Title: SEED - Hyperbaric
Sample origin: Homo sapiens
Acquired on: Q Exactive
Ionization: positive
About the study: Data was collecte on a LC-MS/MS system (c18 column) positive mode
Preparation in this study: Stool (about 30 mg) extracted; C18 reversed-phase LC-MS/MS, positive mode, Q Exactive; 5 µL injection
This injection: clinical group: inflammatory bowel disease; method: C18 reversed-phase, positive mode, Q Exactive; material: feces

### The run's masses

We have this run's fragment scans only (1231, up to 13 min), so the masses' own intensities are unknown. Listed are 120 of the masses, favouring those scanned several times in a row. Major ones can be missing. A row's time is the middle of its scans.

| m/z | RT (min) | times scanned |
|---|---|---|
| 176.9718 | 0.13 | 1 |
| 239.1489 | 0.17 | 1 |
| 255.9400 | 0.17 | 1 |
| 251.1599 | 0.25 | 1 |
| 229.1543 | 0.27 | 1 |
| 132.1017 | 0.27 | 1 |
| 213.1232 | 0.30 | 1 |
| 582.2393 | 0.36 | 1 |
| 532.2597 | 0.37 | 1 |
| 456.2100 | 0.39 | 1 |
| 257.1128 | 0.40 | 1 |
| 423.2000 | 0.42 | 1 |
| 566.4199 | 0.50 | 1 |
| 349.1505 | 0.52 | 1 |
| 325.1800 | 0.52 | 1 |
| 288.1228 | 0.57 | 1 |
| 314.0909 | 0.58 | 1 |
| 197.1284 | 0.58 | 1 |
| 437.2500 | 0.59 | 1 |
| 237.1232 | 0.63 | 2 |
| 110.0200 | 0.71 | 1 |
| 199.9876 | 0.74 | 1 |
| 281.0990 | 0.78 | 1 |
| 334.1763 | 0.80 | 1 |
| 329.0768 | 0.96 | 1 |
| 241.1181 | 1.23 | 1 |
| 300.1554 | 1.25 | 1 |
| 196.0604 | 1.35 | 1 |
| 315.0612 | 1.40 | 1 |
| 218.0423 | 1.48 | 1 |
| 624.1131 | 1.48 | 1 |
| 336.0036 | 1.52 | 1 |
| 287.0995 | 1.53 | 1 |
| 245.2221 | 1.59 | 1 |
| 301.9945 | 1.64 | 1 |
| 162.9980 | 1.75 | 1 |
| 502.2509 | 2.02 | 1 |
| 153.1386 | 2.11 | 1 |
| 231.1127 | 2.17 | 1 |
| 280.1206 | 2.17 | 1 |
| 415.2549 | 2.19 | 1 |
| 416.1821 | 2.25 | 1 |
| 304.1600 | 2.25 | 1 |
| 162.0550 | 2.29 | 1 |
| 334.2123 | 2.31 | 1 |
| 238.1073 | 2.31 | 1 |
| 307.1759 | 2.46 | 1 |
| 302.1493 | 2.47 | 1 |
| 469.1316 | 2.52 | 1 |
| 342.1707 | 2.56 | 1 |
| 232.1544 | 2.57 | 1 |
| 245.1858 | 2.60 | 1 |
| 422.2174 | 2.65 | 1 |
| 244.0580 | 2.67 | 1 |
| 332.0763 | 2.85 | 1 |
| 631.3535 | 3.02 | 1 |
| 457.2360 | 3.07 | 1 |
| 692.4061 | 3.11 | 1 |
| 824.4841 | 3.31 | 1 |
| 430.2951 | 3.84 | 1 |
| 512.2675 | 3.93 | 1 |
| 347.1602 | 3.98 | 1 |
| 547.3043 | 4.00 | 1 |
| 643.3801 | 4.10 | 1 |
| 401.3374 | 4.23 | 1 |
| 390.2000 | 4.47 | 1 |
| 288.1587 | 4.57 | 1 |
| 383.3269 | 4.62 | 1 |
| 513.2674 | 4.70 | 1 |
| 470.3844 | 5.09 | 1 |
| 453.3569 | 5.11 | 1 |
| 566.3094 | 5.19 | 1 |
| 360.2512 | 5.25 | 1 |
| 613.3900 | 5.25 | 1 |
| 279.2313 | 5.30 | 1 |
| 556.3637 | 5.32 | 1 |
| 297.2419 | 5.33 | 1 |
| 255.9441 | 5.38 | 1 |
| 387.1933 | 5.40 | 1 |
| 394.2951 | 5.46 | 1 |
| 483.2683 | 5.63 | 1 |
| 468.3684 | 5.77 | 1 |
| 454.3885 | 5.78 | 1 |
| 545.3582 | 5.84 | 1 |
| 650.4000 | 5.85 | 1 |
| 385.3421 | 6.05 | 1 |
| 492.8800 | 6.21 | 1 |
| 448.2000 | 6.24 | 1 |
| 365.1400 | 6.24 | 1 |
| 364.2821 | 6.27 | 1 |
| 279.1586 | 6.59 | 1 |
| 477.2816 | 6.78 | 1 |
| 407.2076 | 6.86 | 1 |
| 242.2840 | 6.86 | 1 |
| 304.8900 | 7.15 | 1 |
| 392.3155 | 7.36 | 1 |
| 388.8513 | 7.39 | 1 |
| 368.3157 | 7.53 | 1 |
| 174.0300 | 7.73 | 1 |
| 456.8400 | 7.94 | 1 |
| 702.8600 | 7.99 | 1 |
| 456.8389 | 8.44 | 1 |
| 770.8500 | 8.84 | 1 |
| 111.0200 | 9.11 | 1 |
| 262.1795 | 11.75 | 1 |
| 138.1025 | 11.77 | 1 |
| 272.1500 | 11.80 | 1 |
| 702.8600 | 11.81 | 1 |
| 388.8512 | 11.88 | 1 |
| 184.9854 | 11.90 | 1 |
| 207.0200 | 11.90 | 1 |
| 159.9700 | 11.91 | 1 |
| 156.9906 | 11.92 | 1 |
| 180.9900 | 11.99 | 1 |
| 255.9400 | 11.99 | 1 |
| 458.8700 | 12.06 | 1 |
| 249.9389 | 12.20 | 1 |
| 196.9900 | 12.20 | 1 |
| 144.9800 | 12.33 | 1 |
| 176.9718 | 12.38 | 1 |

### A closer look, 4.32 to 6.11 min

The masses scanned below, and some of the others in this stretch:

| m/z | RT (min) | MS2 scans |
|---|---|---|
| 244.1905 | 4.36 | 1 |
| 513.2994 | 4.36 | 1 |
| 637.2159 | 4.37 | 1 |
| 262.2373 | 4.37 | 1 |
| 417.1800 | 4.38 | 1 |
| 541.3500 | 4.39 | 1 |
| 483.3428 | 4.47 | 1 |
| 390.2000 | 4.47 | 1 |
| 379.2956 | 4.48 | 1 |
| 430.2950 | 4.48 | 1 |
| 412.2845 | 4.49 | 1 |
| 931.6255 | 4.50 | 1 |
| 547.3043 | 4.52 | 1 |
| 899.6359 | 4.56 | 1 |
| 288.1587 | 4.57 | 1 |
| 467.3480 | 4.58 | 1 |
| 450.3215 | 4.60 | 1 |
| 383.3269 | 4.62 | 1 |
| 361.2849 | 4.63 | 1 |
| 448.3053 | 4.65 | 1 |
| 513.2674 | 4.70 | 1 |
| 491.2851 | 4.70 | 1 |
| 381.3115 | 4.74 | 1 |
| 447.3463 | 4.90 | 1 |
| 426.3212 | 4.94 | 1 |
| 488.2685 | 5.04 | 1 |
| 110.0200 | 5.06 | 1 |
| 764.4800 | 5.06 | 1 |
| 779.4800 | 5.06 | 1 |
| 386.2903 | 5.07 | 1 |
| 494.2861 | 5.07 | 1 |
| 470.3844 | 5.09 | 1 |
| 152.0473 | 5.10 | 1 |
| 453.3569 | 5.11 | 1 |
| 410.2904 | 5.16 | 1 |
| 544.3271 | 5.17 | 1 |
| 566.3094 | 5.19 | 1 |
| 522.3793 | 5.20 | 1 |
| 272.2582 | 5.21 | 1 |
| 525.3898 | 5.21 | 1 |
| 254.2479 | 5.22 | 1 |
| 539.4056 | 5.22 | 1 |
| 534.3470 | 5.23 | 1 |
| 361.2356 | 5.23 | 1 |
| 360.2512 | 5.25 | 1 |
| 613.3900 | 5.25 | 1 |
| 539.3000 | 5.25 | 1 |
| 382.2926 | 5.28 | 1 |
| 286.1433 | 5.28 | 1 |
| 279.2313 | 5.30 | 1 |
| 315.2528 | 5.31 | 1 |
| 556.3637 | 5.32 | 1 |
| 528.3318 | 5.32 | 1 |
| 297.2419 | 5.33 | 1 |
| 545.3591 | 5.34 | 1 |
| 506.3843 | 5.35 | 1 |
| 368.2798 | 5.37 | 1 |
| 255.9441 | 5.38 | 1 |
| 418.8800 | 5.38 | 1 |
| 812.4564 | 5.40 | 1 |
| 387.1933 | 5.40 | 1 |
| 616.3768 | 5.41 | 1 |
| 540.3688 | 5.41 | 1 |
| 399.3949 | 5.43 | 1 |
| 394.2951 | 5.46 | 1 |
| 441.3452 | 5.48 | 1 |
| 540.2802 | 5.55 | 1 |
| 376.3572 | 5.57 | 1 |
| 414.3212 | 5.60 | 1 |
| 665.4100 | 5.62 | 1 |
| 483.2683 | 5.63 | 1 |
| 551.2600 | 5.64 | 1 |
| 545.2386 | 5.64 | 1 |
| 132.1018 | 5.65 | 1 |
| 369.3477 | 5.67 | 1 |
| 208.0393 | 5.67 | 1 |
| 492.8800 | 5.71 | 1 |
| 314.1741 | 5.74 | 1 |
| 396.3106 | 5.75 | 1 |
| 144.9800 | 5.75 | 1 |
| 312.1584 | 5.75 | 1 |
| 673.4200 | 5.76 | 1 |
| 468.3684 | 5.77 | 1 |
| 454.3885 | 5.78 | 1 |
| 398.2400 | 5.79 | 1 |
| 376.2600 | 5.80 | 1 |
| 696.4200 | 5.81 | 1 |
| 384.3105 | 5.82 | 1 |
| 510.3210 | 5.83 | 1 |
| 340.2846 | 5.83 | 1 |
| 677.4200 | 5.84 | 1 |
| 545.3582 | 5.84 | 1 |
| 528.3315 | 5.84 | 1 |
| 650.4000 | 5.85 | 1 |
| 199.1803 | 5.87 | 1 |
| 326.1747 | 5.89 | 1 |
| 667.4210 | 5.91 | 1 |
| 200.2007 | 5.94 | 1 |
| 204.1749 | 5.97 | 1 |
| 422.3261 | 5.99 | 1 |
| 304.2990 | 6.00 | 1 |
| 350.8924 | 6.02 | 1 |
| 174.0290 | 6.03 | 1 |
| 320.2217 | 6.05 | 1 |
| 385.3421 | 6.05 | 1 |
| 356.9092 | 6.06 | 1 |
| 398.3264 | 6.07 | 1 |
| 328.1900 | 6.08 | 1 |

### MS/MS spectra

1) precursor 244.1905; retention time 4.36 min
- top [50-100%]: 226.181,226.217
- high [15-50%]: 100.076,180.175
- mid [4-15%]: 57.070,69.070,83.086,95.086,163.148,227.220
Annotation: Ion C13H26NO3+, likely [M+H]+ of C13H25NO3; structure open. Confidence 0.97.
Fragment ions: 57.070 C4H9+ | 69.070 C5H9+ | 83.086 C6H11+ | 95.086 C7H11+ | 100.076 C5H10NO+ | 163.148 C12H19+ | 180.175 C12H22N+ | 226.181 C13H24NO2+
Structure candidates for C13H25NO3 [M+H]+, most likely first: 13-amino-13-oxotridecanoic acid, NC(=O)CCCCCCCCCCCC(=O)O (in silico) (0.09) | N-Undecanoylglycine, CCCCCCCCCCC(=O)NCC(=O)O (0.05) | not listed (0.86)

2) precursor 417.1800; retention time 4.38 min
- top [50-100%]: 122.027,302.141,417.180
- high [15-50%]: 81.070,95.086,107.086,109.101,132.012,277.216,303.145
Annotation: Tentative formulas, best first: C17H29N4O6S+ 0.11. Low-mass fragments fit 109.101 C8H13+, 107.086 C8H11+, 95.086 C7H11+, 81.070 C6H9+.

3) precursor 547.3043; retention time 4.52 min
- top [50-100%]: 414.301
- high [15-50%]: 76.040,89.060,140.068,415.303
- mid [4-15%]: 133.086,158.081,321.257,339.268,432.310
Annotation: Composition C26H47N2O8S+; not identified further.

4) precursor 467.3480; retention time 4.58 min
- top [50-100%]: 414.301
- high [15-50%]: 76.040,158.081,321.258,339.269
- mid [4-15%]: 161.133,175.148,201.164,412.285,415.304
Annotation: Likely Glycoursodeoxycholic acid, CC(CCC(=O)NCC(=O)O)C1CCC2C3C(O)CC4CC(O)CCC4(C)C3CCC12C or a close isomer (C26H43NO5, [M+NH4]+). Confidence 0.82.
Fragment ions: 76.040 C2H6NO2+ | 158.081 C7H12NO3+ | 161.133 C12H17+ | 175.148 C13H19+ | 201.164 C15H21+ | 321.258 C24H33+ | 339.269 C24H35O+ | 414.301 C26H40NO3+

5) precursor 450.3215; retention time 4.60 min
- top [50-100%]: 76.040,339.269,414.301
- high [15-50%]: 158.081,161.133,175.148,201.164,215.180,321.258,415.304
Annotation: Elutes with scan 4, and together they fit one molecule, C26H43NO5, as [M+NH4]+ there and [M+H]+ here. Glycoursodeoxycholic acid, C26H43NO5, [M+H]+, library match (level 2). SMILES CC(CCC(=O)NCC(=O)O)C1CCC2C3C(O)CC4CC(O)CCC4(C)C3CCC12C. Class: Steroids and steroid derivatives.
Fragment ions: 76.040 C2H6NO2+ | 158.081 C7H12NO3+ from *C(C)CCC(=O)NCC(=O)O | 161.133 C12H17+ | 175.148 C13H19+ | 201.164 C15H21+ | 215.180 C16H23+ | 321.258 C24H33+ | 339.269 C24H35O+ | 414.301 C26H40NO3+

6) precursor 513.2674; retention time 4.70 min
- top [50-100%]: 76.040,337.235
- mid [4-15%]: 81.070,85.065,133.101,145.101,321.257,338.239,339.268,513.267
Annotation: Mass differences fit C6H8O6 to 337.235. Low-mass fragments fit 145.101 C11H13+, 133.101 C10H13+, 85.065 C5H9O+, 81.070 C6H9+, 76.040 C2H6NO2+.

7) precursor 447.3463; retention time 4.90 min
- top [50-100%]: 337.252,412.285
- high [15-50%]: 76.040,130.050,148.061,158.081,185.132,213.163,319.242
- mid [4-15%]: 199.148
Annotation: Tentative composition C28H47O4+. Much of the strong signal is not assigned to this ion.

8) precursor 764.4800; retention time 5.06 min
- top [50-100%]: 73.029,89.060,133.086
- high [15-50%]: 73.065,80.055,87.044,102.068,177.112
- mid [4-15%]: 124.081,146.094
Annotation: Low-mass fragments fit 133.086 C6H13O3+, 89.060 C4H9O2+, 87.044 C4H7O2+, 73.065 C4H9O+, 73.029 C3H5O2+. Commonly read as 133.086 (polyethylene glycol unit), 89.060 (polyethylene glycol unit), though other structures fit.

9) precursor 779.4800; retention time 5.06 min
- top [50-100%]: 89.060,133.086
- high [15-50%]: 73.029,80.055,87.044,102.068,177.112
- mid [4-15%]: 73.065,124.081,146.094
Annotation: Low-mass fragments fit 133.086 C6H13O3+, 89.060 C4H9O2+, 87.044 C4H7O2+, 73.065 C4H9O+, 73.029 C3H5O2+. Commonly read as 133.086 (polyethylene glycol unit), 89.060 (polyethylene glycol unit), though other structures fit.

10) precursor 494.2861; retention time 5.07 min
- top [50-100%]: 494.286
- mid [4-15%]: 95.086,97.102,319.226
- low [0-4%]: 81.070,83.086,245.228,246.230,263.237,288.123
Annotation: Tentative formulas, best first: C25H40N3O7+ 0.23. Low-mass fragments fit 97.102 C7H13+, 95.086 C7H11+, 83.086 C6H11+, 81.070 C6H9+.

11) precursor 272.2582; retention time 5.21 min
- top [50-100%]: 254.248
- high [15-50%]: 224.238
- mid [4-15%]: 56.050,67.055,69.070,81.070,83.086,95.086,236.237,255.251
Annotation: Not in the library, but it fragments like SPB 17:1;O2 offset by -14.0157 = -CH2. That gives C16H33NO2 ([M+H]+). Probably one CH2 fewer (demethylated form or lower homolog); the site is not known. The scaffold is a hypothesis.
Fragment ions: 56.050 C3H6N+ | 67.055 C5H7+ | 69.070 C5H9+ | 81.070 C6H9+ | 83.086 C6H11+ | 95.086 C7H11+ | 224.238 C15H30N+ | 236.237 C16H30N+ | 254.248 C16H32NO+

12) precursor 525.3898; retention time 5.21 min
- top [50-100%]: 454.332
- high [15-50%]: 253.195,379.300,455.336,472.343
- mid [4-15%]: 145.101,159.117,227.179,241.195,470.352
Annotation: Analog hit: trihydroxycholestanoic acid | CC(CCCC(C)C1CCC2C3C(O)CC4CC(O)CCC4(C)C3CC(O)C12C)C(=O)O | [M+NH4]+ | delta +57.0215 | +C2H3NO. Ion C29H53N2O6+, neutral C29H49NO6. Likely change: a glycine residue added. The link is tentative.
Fragment ions: 145.101 C11H13+ | 159.117 C12H15+ | 227.179 C17H23+ | 241.195 C18H25+ | 253.195 C19H25+ | 379.300 C27H39O+ | 454.332 C29H44NO3+ | 472.343 C29H46NO4+

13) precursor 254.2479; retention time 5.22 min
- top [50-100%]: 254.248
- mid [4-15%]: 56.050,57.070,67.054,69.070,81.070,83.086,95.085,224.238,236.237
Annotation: Appears at about the same time as scan 11, and together they fit one molecule, C16H33NO2, as [M+H]+ there and [M+H-H2O]+ here. So this ion is probably C16H32NO+.
Fragment ions: 56.050 C3H6N+ | 57.070 C4H9+ | 67.054 C5H7+ | 69.070 C5H9+ | 81.070 C6H9+ | 83.086 C6H11+ | 95.085 C7H11+ | 224.238 C15H30N+ | 236.237 C16H30N+ | 254.248 C16H32NO+ (precursor)

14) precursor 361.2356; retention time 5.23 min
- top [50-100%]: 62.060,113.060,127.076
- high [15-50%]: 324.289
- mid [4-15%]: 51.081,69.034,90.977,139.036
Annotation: Ion C20H34NaO4+, likely [M+Na]+ of C20H34O4; structure open. A better scan would help confirm this. Confidence 0.74.
Fragment ions: 69.034 C4H5O+ | 113.060 C6H9O2+ | 127.076 C7H11O2+ | 139.036 C5H8NaO3+

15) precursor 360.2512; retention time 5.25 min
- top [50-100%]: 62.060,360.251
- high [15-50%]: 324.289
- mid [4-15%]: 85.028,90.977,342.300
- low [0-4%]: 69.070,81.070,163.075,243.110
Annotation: Low-mass fragments fit 85.028 C4H5O2+, 81.070 C6H9+, 69.070 C5H9+, 62.060 C2H8NO+.

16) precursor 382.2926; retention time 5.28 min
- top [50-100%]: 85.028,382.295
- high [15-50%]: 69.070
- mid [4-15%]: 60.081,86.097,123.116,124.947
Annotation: Composition C22H40NO4+; not identified further. Confidence 1.00.
Fragment ions: 60.081 C3H10N+ | 69.070 C5H9+ | 85.028 C4H5O2+ | 86.097 C5H12N+ | 123.116 C9H15+ | 382.295 C22H40NO4+ (precursor)

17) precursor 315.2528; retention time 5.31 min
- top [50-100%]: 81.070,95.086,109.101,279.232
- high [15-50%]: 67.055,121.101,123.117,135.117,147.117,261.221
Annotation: Ion C18H35O4+, likely [M+H]+ of C18H34O4; structure open. Confidence 0.81.
Fragment ions: 67.055 C5H7+ | 81.070 C6H9+ | 95.086 C7H11+ | 109.101 C8H13+ | 121.101 C9H13+ | 123.117 C9H15+ | 135.117 C10H15+ | 147.117 C11H15+ | 261.221 C18H29O+ | 279.232 C18H31O2+
Structure candidates for C18H34O4 [M+H]+, most likely first: 18-hydroxy-(9,10)-epoxy-octadecanoate, O=C(O)CCCCCCCC1OC1CCCCCCCCO (0.10) | not listed (0.90)

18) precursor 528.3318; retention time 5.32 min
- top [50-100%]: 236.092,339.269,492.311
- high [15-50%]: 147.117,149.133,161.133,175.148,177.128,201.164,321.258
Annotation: Ion C31H46NO6+, likely [M+H]+ of C31H45NO6; structure open. Confidence 0.88.
Fragment ions: 147.117 C11H15+ | 149.133 C11H17+ | 161.133 C12H17+ | 175.148 C13H19+ | 177.128 C12H17O+ | 201.164 C15H21+ | 236.092 C12H14NO4+ | 321.258 C24H33+ | 339.269 C24H35O+ | 492.311 C31H42NO4+
Structure candidates for C31H45NO6 [M+H]+, most likely first: CC(CCC(=O)Nc1ccc(O)c(C(=O)O)c1)C1CCC2C3CCC4CC(O)CCC4(C)C3CC(O)C12C (in silico) (0.15) | CC(CCC(=O)Nc1ccc(O)c(C(=O)O)c1)C1CCC2C3C(O)CC4CC(O)CCC4(C)C3CCC12C (0.06) | not listed (0.79)

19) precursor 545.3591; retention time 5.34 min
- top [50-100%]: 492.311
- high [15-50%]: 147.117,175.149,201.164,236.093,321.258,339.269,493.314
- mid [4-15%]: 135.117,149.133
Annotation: Elutes with scan 18, and together they fit one molecule, C31H45NO6, as [M+H]+ there and [M+NH4]+ here. [M+NH4]+ of C31H45NO6; a weak lead is CC(CCC(=O)Nc1ccc(O)c(C(=O)O)c1)C1CCC2C3C(O)CC4CC(O)CCC4(C)C3CCC12C or something close to it. Confidence 0.51. Class: Steroids and steroid derivatives.
Fragment ions: 135.117 C10H15+ | 147.117 C11H15+ | 149.133 C11H17+ | 175.149 C13H19+ | 201.164 C15H21+ | 321.258 C24H33+ | 339.269 C24H35O+ | 492.311 C31H42NO4+
Structure candidates for C31H45NO6 [M+NH4]+, most likely first: CC(CCC(=O)Nc1ccc(O)c(C(=O)O)c1)C1CCC2C3C(O)CC4CC(O)CCC4(C)C3CCC12C (0.22) | not listed (0.78)

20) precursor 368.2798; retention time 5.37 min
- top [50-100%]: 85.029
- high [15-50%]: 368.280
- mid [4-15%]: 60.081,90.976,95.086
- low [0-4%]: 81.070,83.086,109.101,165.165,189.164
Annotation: Composition C21H38NO4+; not identified further. Confidence 0.99. Class: Fatty Acyls.
Fragment ions: 60.081 C3H10N+ | 85.029 C4H5O2+ | 95.086 C7H11+ | 368.280 C21H38NO4+ (precursor)

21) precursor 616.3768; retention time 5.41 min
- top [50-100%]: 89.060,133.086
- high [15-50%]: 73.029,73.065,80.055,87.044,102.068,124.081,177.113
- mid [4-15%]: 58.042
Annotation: Low-mass fragments fit 133.086 C6H13O3+, 89.060 C4H9O2+, 87.044 C4H7O2+, 73.065 C4H9O+, 73.029 C3H5O2+. Commonly read as 133.086 (polyethylene glycol unit), 89.060 (polyethylene glycol unit), though other structures fit.

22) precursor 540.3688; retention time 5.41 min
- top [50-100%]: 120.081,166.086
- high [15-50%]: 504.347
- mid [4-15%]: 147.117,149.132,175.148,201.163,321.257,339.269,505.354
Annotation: Phenylalanine conjugated chenodeoxycholic acid, C33H49NO5, [M+H]+, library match (level 2). SMILES CC(CCC(=O)NC(Cc1ccccc1)C(=O)O)C1CCC2C3C(O)CC4CC(O)CCC4(C)C3CCC12C Could also be Phe-HDCA (CC(CCC(=O)NC(Cc1ccccc1)C(=O)O)C1CCC2C3CC(O)C4CC(O)CCC4(C)C3CCC12C). Compound class: Steroids and steroid derivatives.
Fragment ions: 120.081 C8H10N+ | 147.117 C11H15+ | 149.132 C11H17+ | 166.086 C9H12NO2+ | 175.148 C13H19+ | 201.163 C15H21+ | 321.257 C24H33+ | 339.269 C24H35O+ | 504.347 C33H46NO3+

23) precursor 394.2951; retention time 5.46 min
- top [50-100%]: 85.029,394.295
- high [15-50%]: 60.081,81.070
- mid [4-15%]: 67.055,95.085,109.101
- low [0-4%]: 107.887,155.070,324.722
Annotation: Composition C23H40NO4+; not identified further. Confidence 1.00. Class: Fatty Acyls.
Fragment ions: 60.081 C3H10N+ | 67.055 C5H7+ | 81.070 C6H9+ | 85.029 C4H5O2+ | 95.085 C7H11+ | 109.101 C8H13+ | 394.295 C23H40NO4+ (precursor)

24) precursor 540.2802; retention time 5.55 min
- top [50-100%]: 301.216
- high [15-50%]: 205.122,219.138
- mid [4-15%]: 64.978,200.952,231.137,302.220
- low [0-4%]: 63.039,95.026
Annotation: Ion C27H42NO10+, likely [M+NH4]+ of C27H38O10; structure open. Confidence 0.97. Class: Prenol lipids.
Fragment ions: 205.122 C13H17O2+ | 219.138 C14H19O2+ | 231.137 C15H19O2+ | 301.216 C20H29O2+

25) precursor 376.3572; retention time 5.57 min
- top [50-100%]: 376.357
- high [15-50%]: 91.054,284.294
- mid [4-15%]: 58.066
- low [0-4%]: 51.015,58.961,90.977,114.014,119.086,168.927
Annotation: Ion C25H46NO+, likely [M]+ of C25H46NO; structure open. Confidence 0.97. Class: Benzene and substituted derivatives.
Fragment ions: 58.066 C3H8N+ | 91.054 C7H7+ | 119.086 C9H11+ | 284.294 C18H38NO+ | 376.357 C25H46NO+ (precursor)
Structure candidates for C25H46NO [M]+, most likely first: C[N+](C)(CCCCCCCCCCCCCCCCO)Cc1ccccc1 (in silico) (0.18) | not listed (0.82)

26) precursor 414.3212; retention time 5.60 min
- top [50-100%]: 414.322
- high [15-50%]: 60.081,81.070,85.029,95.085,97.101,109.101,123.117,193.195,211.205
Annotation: Composition C23H44NO5+; not identified further. Confidence 1.00.
Fragment ions: 60.081 C3H10N+ | 81.070 C6H9+ | 85.029 C4H5O2+ | 95.085 C7H11+ | 97.101 C7H13+ | 109.101 C8H13+ | 123.117 C9H15+ | 193.195 C14H25+ | 211.205 C14H27O+ | 414.322 C23H44NO5+ (precursor)

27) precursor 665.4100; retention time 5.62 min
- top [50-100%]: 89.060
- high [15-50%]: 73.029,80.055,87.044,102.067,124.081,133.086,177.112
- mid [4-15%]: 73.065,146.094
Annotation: Tentative formulas, best first: C33H61O13+ 0.63. Top candidate: [M+H]+ of C33H60O13. If C33H61O13+: assigned ions: 177.112 C8H17O4+, 133.086 C6H13O3+, 89.060 C4H9O2+, 87.044 C4H7O2+, 73.065 C4H9O+, 73.029 C3H5O2+.

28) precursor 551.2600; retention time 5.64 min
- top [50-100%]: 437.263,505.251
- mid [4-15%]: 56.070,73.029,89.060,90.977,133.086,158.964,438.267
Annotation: Low-mass fragments fit 133.086 C6H13O3+, 89.060 C4H9O2+, 73.029 C3H5O2+.

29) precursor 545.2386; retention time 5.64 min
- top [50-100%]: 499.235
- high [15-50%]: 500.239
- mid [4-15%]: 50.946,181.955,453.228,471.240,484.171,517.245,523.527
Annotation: Ion C29H37O10+; neutral C29H36O10, RDBE 12; structure open.
Fragment ions: 453.228 C27H33O6+ | 471.240 C27H35O7+ | 499.235 C28H35O8+ | 517.245 C28H37O9+

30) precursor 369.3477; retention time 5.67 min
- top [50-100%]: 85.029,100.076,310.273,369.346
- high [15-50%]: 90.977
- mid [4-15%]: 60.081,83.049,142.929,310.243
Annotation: Composition C22H45N2O2+; not identified further. Confidence 0.93.
Fragment ions: 60.081 C3H10N+ | 83.049 C5H7O+ | 85.029 C4H5O2+ | 100.076 C5H10NO+ | 310.273 C19H36NO2+ | 369.346 C22H45N2O2+ (precursor)

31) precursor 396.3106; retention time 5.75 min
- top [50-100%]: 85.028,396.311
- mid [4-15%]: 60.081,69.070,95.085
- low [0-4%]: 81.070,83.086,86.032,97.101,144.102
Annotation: Composition C23H42NO4+; not identified further. Confidence 1.00. Class: Fatty Acyls.
Fragment ions: 60.081 C3H10N+ | 69.070 C5H9+ | 85.028 C4H5O2+ | 95.085 C7H11+ | 396.311 C23H42NO4+ (precursor)

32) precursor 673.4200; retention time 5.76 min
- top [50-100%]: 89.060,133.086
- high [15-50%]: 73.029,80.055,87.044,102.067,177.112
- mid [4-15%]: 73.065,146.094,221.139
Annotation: Low-mass fragments fit 133.086 C6H13O3+, 89.060 C4H9O2+, 87.044 C4H7O2+, 73.065 C4H9O+, 73.029 C3H5O2+. Commonly read as 133.086 (polyethylene glycol unit), 89.060 (polyethylene glycol unit), though other structures fit.

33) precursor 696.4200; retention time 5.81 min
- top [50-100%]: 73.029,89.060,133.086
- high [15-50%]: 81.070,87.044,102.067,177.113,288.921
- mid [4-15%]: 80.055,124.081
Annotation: Low-mass fragments fit 133.086 C6H13O3+, 89.060 C4H9O2+, 87.044 C4H7O2+, 81.070 C6H9+, 73.029 C3H5O2+. Commonly read as 133.086 (polyethylene glycol unit), 89.060 (polyethylene glycol unit), though other structures fit.

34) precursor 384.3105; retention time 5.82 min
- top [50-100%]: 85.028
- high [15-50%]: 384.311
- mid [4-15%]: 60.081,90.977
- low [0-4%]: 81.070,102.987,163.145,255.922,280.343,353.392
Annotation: Composition C22H42NO4+; not identified further. Confidence 1.00. Class: Fatty Acyls.
Fragment ions: 60.081 C3H10N+ | 85.028 C4H5O2+ | 384.311 C22H42NO4+ (precursor)

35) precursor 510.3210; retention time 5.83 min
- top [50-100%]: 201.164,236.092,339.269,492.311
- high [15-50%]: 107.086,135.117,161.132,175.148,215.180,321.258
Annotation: Tentative composition C31H44NO5+. Confidence 0.70.
Fragment ions: 107.086 C8H11+ | 135.117 C10H15+ | 161.132 C12H17+ | 175.148 C13H19+ | 201.164 C15H21+ | 215.180 C16H23+ | 236.092 C12H14NO4+ | 321.258 C24H33+ | 339.269 C24H35O+ | 492.311 C31H42NO4+

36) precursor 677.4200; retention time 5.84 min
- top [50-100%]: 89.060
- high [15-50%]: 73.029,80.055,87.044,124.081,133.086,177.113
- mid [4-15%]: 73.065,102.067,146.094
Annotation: Low-mass fragments fit 133.086 C6H13O3+, 89.060 C4H9O2+, 87.044 C4H7O2+, 73.065 C4H9O+, 73.029 C3H5O2+. Commonly read as 133.086 (polyethylene glycol unit), 89.060 (polyethylene glycol unit), though other structures fit.

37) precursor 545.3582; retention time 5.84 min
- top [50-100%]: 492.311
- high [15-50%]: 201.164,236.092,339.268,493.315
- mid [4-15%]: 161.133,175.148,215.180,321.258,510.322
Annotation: [M+NH4]+ of C31H45NO6; a weak lead is CC(CCC(=O)Nc1ccc(O)c(C(=O)O)c1)C1CCC2C3C(O)CC4CC(O)CCC4(C)C3CCC12C or something close to it. Confidence 0.51.
Fragment ions: 161.133 C12H17+ | 175.148 C13H19+ | 201.164 C15H21+ | 215.180 C16H23+ | 236.092 C12H14NO4+ | 321.258 C24H33+ | 339.268 C24H35O+ | 492.311 C31H42NO4+ | 510.322 C31H44NO5+
Structure candidates for C31H45NO6 [M+NH4]+, most likely first: CC(CCC(=O)Nc1ccc(O)c(C(=O)O)c1)C1CCC2C3C(O)CC4CC(O)CCC4(C)C3CCC12C (0.27) | not listed (0.73)

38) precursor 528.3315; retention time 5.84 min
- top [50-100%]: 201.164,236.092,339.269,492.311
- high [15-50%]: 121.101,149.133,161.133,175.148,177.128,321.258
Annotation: Comes out with scan 37, and together they fit one molecule, C31H45NO6, as [M+NH4]+ there and [M+H]+ here. The ion is then C31H46NO6+.
Fragment ions: 121.101 C9H13+ | 149.133 C11H17+ | 161.133 C12H17+ | 175.148 C13H19+ | 177.128 C12H17O+ | 201.164 C15H21+ | 236.092 C12H14NO4+ | 321.258 C24H33+ | 339.269 C24H35O+ | 492.311 C31H42NO4+
Structure candidates for C31H45NO6 [M+H]+, most likely first: CC(CCC(=O)Nc1ccc(O)c(C(=O)O)c1)C1CCC2C3CCC4CC(O)CCC4(C)C3CC(O)C12C (in silico) (0.15) | CC(CCC(=O)Nc1ccc(O)c(C(=O)O)c1)C1CCC2C3C(O)CC4CC(O)CCC4(C)C3CCC12C (0.06) | not listed (0.79)

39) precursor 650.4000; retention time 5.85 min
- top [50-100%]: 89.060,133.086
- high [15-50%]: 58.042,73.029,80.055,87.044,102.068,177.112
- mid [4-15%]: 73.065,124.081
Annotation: Tentative formulas, best first: C34H56N3O9+ 0.16. Low-mass fragments fit 133.086 C6H13O3+, 89.060 C4H9O2+, 87.044 C4H7O2+, 73.065 C4H9O+, 73.029 C3H5O2+. Commonly read as 133.086 (polyethylene glycol unit), 89.060 (polyethylene glycol unit), though other structures fit.

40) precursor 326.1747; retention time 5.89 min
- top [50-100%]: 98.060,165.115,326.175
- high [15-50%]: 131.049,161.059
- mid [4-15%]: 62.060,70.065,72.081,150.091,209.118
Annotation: Composition C20H24NO3+; not identified further. Confidence 1.00.
Fragment ions: 62.060 C2H8NO+ | 70.065 C4H8N+ | 72.081 C4H10N+ | 98.060 C5H8NO+ | 131.049 C9H7O+ | 150.091 C9H12NO+ | 161.059 C10H9O2+ | 165.115 C10H15NO+• | 209.118 C12H17O3+ | 326.175 C20H24NO3+ (precursor)

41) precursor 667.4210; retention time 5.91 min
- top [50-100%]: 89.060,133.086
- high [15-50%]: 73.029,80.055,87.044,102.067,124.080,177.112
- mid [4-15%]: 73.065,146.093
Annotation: Low-mass fragments fit 133.086 C6H13O3+, 89.060 C4H9O2+, 87.044 C4H7O2+, 73.065 C4H9O+, 73.029 C3H5O2+. Commonly read as 133.086 (polyethylene glycol unit), 89.060 (polyethylene glycol unit), though other structures fit.

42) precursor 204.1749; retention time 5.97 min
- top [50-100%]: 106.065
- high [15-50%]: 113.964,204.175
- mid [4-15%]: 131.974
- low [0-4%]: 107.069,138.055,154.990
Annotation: Composition C14H22N+; not identified further. Confidence 0.99.
Fragment ions: 106.065 C7H8N+ | 204.175 C14H22N+ (precursor)

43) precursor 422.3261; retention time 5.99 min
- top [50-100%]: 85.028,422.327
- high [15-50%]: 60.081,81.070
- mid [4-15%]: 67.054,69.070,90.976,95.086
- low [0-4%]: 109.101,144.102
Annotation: Composition C25H44NO4+; not identified further. Confidence 1.00.
Fragment ions: 60.081 C3H10N+ | 67.054 C5H7+ | 69.070 C5H9+ | 81.070 C6H9+ | 85.028 C4H5O2+ | 95.086 C7H11+ | 422.327 C25H44NO4+ (precursor)

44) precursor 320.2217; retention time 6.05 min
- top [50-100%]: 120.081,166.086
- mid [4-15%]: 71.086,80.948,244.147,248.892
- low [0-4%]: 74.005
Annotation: [M+H]+ of C19H29NO3, probably Phe-C10:0, CCCCCCCCCC(=O)NC(Cc1ccccc1)C(=O)O. Confidence 0.76.
Fragment ions: 71.086 C5H11+ from *CCCCC | 120.081 C8H10N+ phenylalanine immonium | 166.086 C9H12NO2+ from *NC(Cc1ccccc1)C(=O)O
Structure candidates for C19H29NO3 [M+H]+, most likely first: Phe-C10:0, CCCCCCCCCC(=O)NC(Cc1ccccc1)C(=O)O (0.76) | not listed (0.24)

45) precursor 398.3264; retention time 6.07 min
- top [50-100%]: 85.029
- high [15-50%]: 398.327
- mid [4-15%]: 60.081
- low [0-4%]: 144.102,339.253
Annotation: Composition C23H44NO4+; not identified further. Confidence 1.00.
Fragment ions: 60.081 C3H10N+ | 85.029 C4H5O2+ | 398.327 C23H44NO4+ (precursor)

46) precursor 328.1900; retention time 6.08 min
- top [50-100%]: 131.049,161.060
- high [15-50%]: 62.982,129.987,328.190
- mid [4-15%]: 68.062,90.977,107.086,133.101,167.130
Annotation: Composition C20H26NO3+; not identified further. Confidence 0.94. Class: Benzodioxoles.
Fragment ions: 107.086 C8H11+ | 131.049 C9H7O+ | 133.101 C10H13+ | 161.060 C10H9O2+ | 328.190 C20H26NO3+ (precursor)

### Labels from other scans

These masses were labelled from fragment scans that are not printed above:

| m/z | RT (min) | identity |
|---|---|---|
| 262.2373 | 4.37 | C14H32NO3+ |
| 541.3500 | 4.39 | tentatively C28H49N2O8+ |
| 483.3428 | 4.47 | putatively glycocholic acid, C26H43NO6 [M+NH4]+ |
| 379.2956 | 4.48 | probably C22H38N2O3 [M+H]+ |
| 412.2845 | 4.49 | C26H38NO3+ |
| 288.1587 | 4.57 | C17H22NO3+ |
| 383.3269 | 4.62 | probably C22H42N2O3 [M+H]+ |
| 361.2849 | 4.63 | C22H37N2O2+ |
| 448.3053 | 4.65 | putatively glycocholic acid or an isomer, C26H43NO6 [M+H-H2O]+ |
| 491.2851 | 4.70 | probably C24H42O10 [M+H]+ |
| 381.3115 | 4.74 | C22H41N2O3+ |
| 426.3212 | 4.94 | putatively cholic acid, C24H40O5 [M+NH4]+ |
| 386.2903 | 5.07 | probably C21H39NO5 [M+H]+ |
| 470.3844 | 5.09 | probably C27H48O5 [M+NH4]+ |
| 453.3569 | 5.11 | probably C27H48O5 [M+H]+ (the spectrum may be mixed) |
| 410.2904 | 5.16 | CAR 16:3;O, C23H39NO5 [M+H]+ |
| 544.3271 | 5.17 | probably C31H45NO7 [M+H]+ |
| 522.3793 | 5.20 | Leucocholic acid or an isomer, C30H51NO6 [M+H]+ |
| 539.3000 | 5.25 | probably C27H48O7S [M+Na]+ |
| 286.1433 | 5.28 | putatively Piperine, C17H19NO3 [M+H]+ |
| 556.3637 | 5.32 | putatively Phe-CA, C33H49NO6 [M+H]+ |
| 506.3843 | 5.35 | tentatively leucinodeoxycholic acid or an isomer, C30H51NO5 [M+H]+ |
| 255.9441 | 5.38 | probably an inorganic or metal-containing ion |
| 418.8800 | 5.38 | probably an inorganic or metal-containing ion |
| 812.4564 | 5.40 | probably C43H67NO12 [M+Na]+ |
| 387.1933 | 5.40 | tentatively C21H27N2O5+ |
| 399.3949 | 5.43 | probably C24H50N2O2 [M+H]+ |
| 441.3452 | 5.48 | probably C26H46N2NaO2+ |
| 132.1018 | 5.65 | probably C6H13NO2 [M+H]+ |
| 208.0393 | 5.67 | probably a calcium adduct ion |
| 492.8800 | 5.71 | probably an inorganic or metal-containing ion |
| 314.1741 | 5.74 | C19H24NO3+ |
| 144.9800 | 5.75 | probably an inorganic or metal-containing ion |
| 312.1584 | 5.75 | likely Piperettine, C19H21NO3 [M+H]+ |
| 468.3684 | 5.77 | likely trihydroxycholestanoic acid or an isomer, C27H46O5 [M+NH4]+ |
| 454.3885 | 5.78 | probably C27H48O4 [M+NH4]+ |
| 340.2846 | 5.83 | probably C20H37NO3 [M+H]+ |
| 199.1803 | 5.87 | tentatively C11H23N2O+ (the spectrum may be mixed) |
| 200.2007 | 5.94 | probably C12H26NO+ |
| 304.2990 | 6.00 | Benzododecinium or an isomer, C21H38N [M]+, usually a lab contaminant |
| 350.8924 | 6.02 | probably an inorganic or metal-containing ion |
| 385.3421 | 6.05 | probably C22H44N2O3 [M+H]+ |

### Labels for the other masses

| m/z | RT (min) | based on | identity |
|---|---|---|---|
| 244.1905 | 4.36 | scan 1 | probably C13H25NO3 [M+H]+ |
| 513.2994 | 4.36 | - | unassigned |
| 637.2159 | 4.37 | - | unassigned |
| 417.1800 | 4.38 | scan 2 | unassigned |
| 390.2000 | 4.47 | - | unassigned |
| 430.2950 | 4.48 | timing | probably [M+H-2H2O]+ of the molecule that gives 483.3428 (putatively glycocholic acid) |
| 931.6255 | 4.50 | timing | probably [2M+H]+ of the molecule that gives 483.3428 (putatively glycocholic acid) |
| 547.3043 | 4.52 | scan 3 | probably C26H47N2O8S+ |
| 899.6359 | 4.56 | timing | probably [2M+H]+ of the molecule that gives 450.3215 (putatively Glycoursodeoxycholic acid) |
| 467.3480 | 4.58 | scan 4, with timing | probably [M+NH4]+ of the molecule that gives 450.3215 (putatively Glycoursodeoxycholic acid) |
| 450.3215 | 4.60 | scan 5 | putatively Glycoursodeoxycholic acid, C26H43NO5 [M+H]+ |
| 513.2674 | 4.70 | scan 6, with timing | probably [M+Na]+ of the molecule that gives 491.2851 (C24H42O10) |
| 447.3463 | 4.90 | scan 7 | tentatively C28H47O4+ (the spectrum may be mixed) |
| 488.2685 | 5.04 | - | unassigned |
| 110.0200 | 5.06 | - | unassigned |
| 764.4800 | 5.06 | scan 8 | unassigned |
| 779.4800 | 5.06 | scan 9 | unassigned |
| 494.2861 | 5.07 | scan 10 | unassigned |
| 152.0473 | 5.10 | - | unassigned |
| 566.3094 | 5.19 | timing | probably [M+Na]+ of the molecule that gives 544.3271 (C31H45NO7) |
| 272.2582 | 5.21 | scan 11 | probably C16H33NO2 [M+H]+ |
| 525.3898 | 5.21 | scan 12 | probably C29H49NO6 [M+NH4]+ |
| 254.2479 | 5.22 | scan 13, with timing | probably [M+H-H2O]+ of the molecule that gives 272.2582 (C16H33NO2) |
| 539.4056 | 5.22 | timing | probably [M+NH4]+ of the molecule that gives 522.3793 (Leucocholic acid or an isomer) |
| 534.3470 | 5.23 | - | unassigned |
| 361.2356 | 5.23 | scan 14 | probably C20H34O4 [M+Na]+ |
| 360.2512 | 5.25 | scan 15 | unassigned |
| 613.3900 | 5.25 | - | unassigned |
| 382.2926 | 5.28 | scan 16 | C22H40NO4+ |
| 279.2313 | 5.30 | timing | probably [M+H-2H2O]+ of the molecule that gives 315.2528 (C18H34O4) |
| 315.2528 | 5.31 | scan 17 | probably C18H34O4 [M+H]+ |
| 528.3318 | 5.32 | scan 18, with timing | probably [M+H]+ of the molecule that gives 545.3591 (C31H45NO6) |
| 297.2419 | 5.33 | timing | probably [M+H-H2O]+ of the molecule that gives 315.2528 (C18H34O4) |
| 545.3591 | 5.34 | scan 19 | tentatively CC(CCC(=O)Nc1ccc(O)c(C(=O)O)c1)C1CCC2C3C(O)CC4CC(O)CCC4(C)C3CCC12C or an isomer, C31H45NO6 [M+NH4]+ |
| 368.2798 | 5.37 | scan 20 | C21H38NO4+ |
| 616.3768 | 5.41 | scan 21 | unassigned |
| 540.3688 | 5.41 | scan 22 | putatively Phenylalanine conjugated chenodeoxycholic acid or an isomer, C33H49NO5 [M+H]+ |
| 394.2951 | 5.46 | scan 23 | C23H40NO4+ |
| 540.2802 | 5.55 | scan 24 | probably C27H38O10 [M+NH4]+ |
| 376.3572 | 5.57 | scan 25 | probably C25H46NO [M]+ |
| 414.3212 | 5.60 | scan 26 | C23H44NO5+ |
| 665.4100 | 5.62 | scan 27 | unassigned |
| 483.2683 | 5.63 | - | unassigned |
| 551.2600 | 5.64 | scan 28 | unassigned |
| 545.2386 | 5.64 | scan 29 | C29H37O10+ |
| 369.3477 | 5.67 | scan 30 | C22H45N2O2+ |
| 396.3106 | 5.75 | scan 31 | C23H42NO4+ |
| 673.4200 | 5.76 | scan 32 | unassigned |
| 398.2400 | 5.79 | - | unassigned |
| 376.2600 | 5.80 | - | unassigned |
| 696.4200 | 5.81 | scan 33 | unassigned |
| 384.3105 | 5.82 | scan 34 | C22H42NO4+ |
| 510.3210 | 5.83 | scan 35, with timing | probably [M+H-H2O]+ of the molecule that gives 545.3582 (C31H45NO6) |
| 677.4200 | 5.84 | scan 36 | unassigned |
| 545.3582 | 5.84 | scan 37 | tentatively CC(CCC(=O)Nc1ccc(O)c(C(=O)O)c1)C1CCC2C3C(O)CC4CC(O)CCC4(C)C3CCC12C or an isomer, C31H45NO6 [M+NH4]+ |
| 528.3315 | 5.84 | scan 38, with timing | probably [M+H]+ of the molecule that gives 545.3582 (C31H45NO6) |
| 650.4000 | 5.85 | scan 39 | unassigned |
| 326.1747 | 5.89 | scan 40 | C20H24NO3+ |
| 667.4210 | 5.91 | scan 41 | unassigned |
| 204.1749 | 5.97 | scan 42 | C14H22N+ |
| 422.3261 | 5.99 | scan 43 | C25H44NO4+ |
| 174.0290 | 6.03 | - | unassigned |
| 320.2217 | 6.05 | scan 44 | likely Phe-C10:0, C19H29NO3 [M+H]+ |
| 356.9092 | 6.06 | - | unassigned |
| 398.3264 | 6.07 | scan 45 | C23H44NO4+ |
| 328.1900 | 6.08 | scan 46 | C20H26NO3+ |

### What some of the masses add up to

- At 4.47 min, 3 masses probably come from one molecule, putatively glycocholic acid (C26H43NO6): 483.3428 [M+NH4]+, 430.2950 [M+H-2H2O]+ and 931.6255 [2M+H]+.
- At 4.60 min, 3 masses probably come from one molecule, putatively Glycoursodeoxycholic acid (C26H43NO5): 450.3215 [M+H]+, 467.3480 [M+NH4]+ and 899.6359 [2M+H]+.
- At 4.70 min, 2 masses probably come from one molecule, C24H42O10: 491.2851 [M+H]+ and 513.2674 [M+Na]+.
- At 5.17 min, 2 masses probably come from one molecule, C31H45NO7: 544.3271 [M+H]+ and 566.3094 [M+Na]+.
- At 5.20 min, 2 masses probably come from one molecule, Leucocholic acid or an isomer (C30H51NO6): 522.3793 [M+H]+ and 539.4056 [M+NH4]+.
- At 5.21 min, 2 masses probably come from one molecule, C16H33NO2: 272.2582 [M+H]+ and 254.2479 [M+H-H2O]+.
- At 5.31 min, 3 masses probably come from one molecule, C18H34O4: 315.2528 [M+H]+, 297.2419 [M+H-H2O]+ and 279.2313 [M+H-2H2O]+.
- At 5.34 min, 2 masses probably come from one molecule, tentatively CC(CCC(=O)Nc1ccc(O)c(C(=O)O)c1)C1CCC2C3C(O)CC4CC(O)CCC4(C)C3CCC12C or an isomer (C31H45NO6): 545.3591 [M+NH4]+ and 528.3318 [M+H]+.
- At 5.84 min, 3 masses probably come from one molecule, tentatively CC(CCC(=O)Nc1ccc(O)c(C(=O)O)c1)C1CCC2C3C(O)CC4CC(O)CCC4(C)C3CCC12C or an isomer (C31H45NO6): 545.3582 [M+NH4]+, 528.3315 [M+H]+ and 510.3210 [M+H-H2O]+.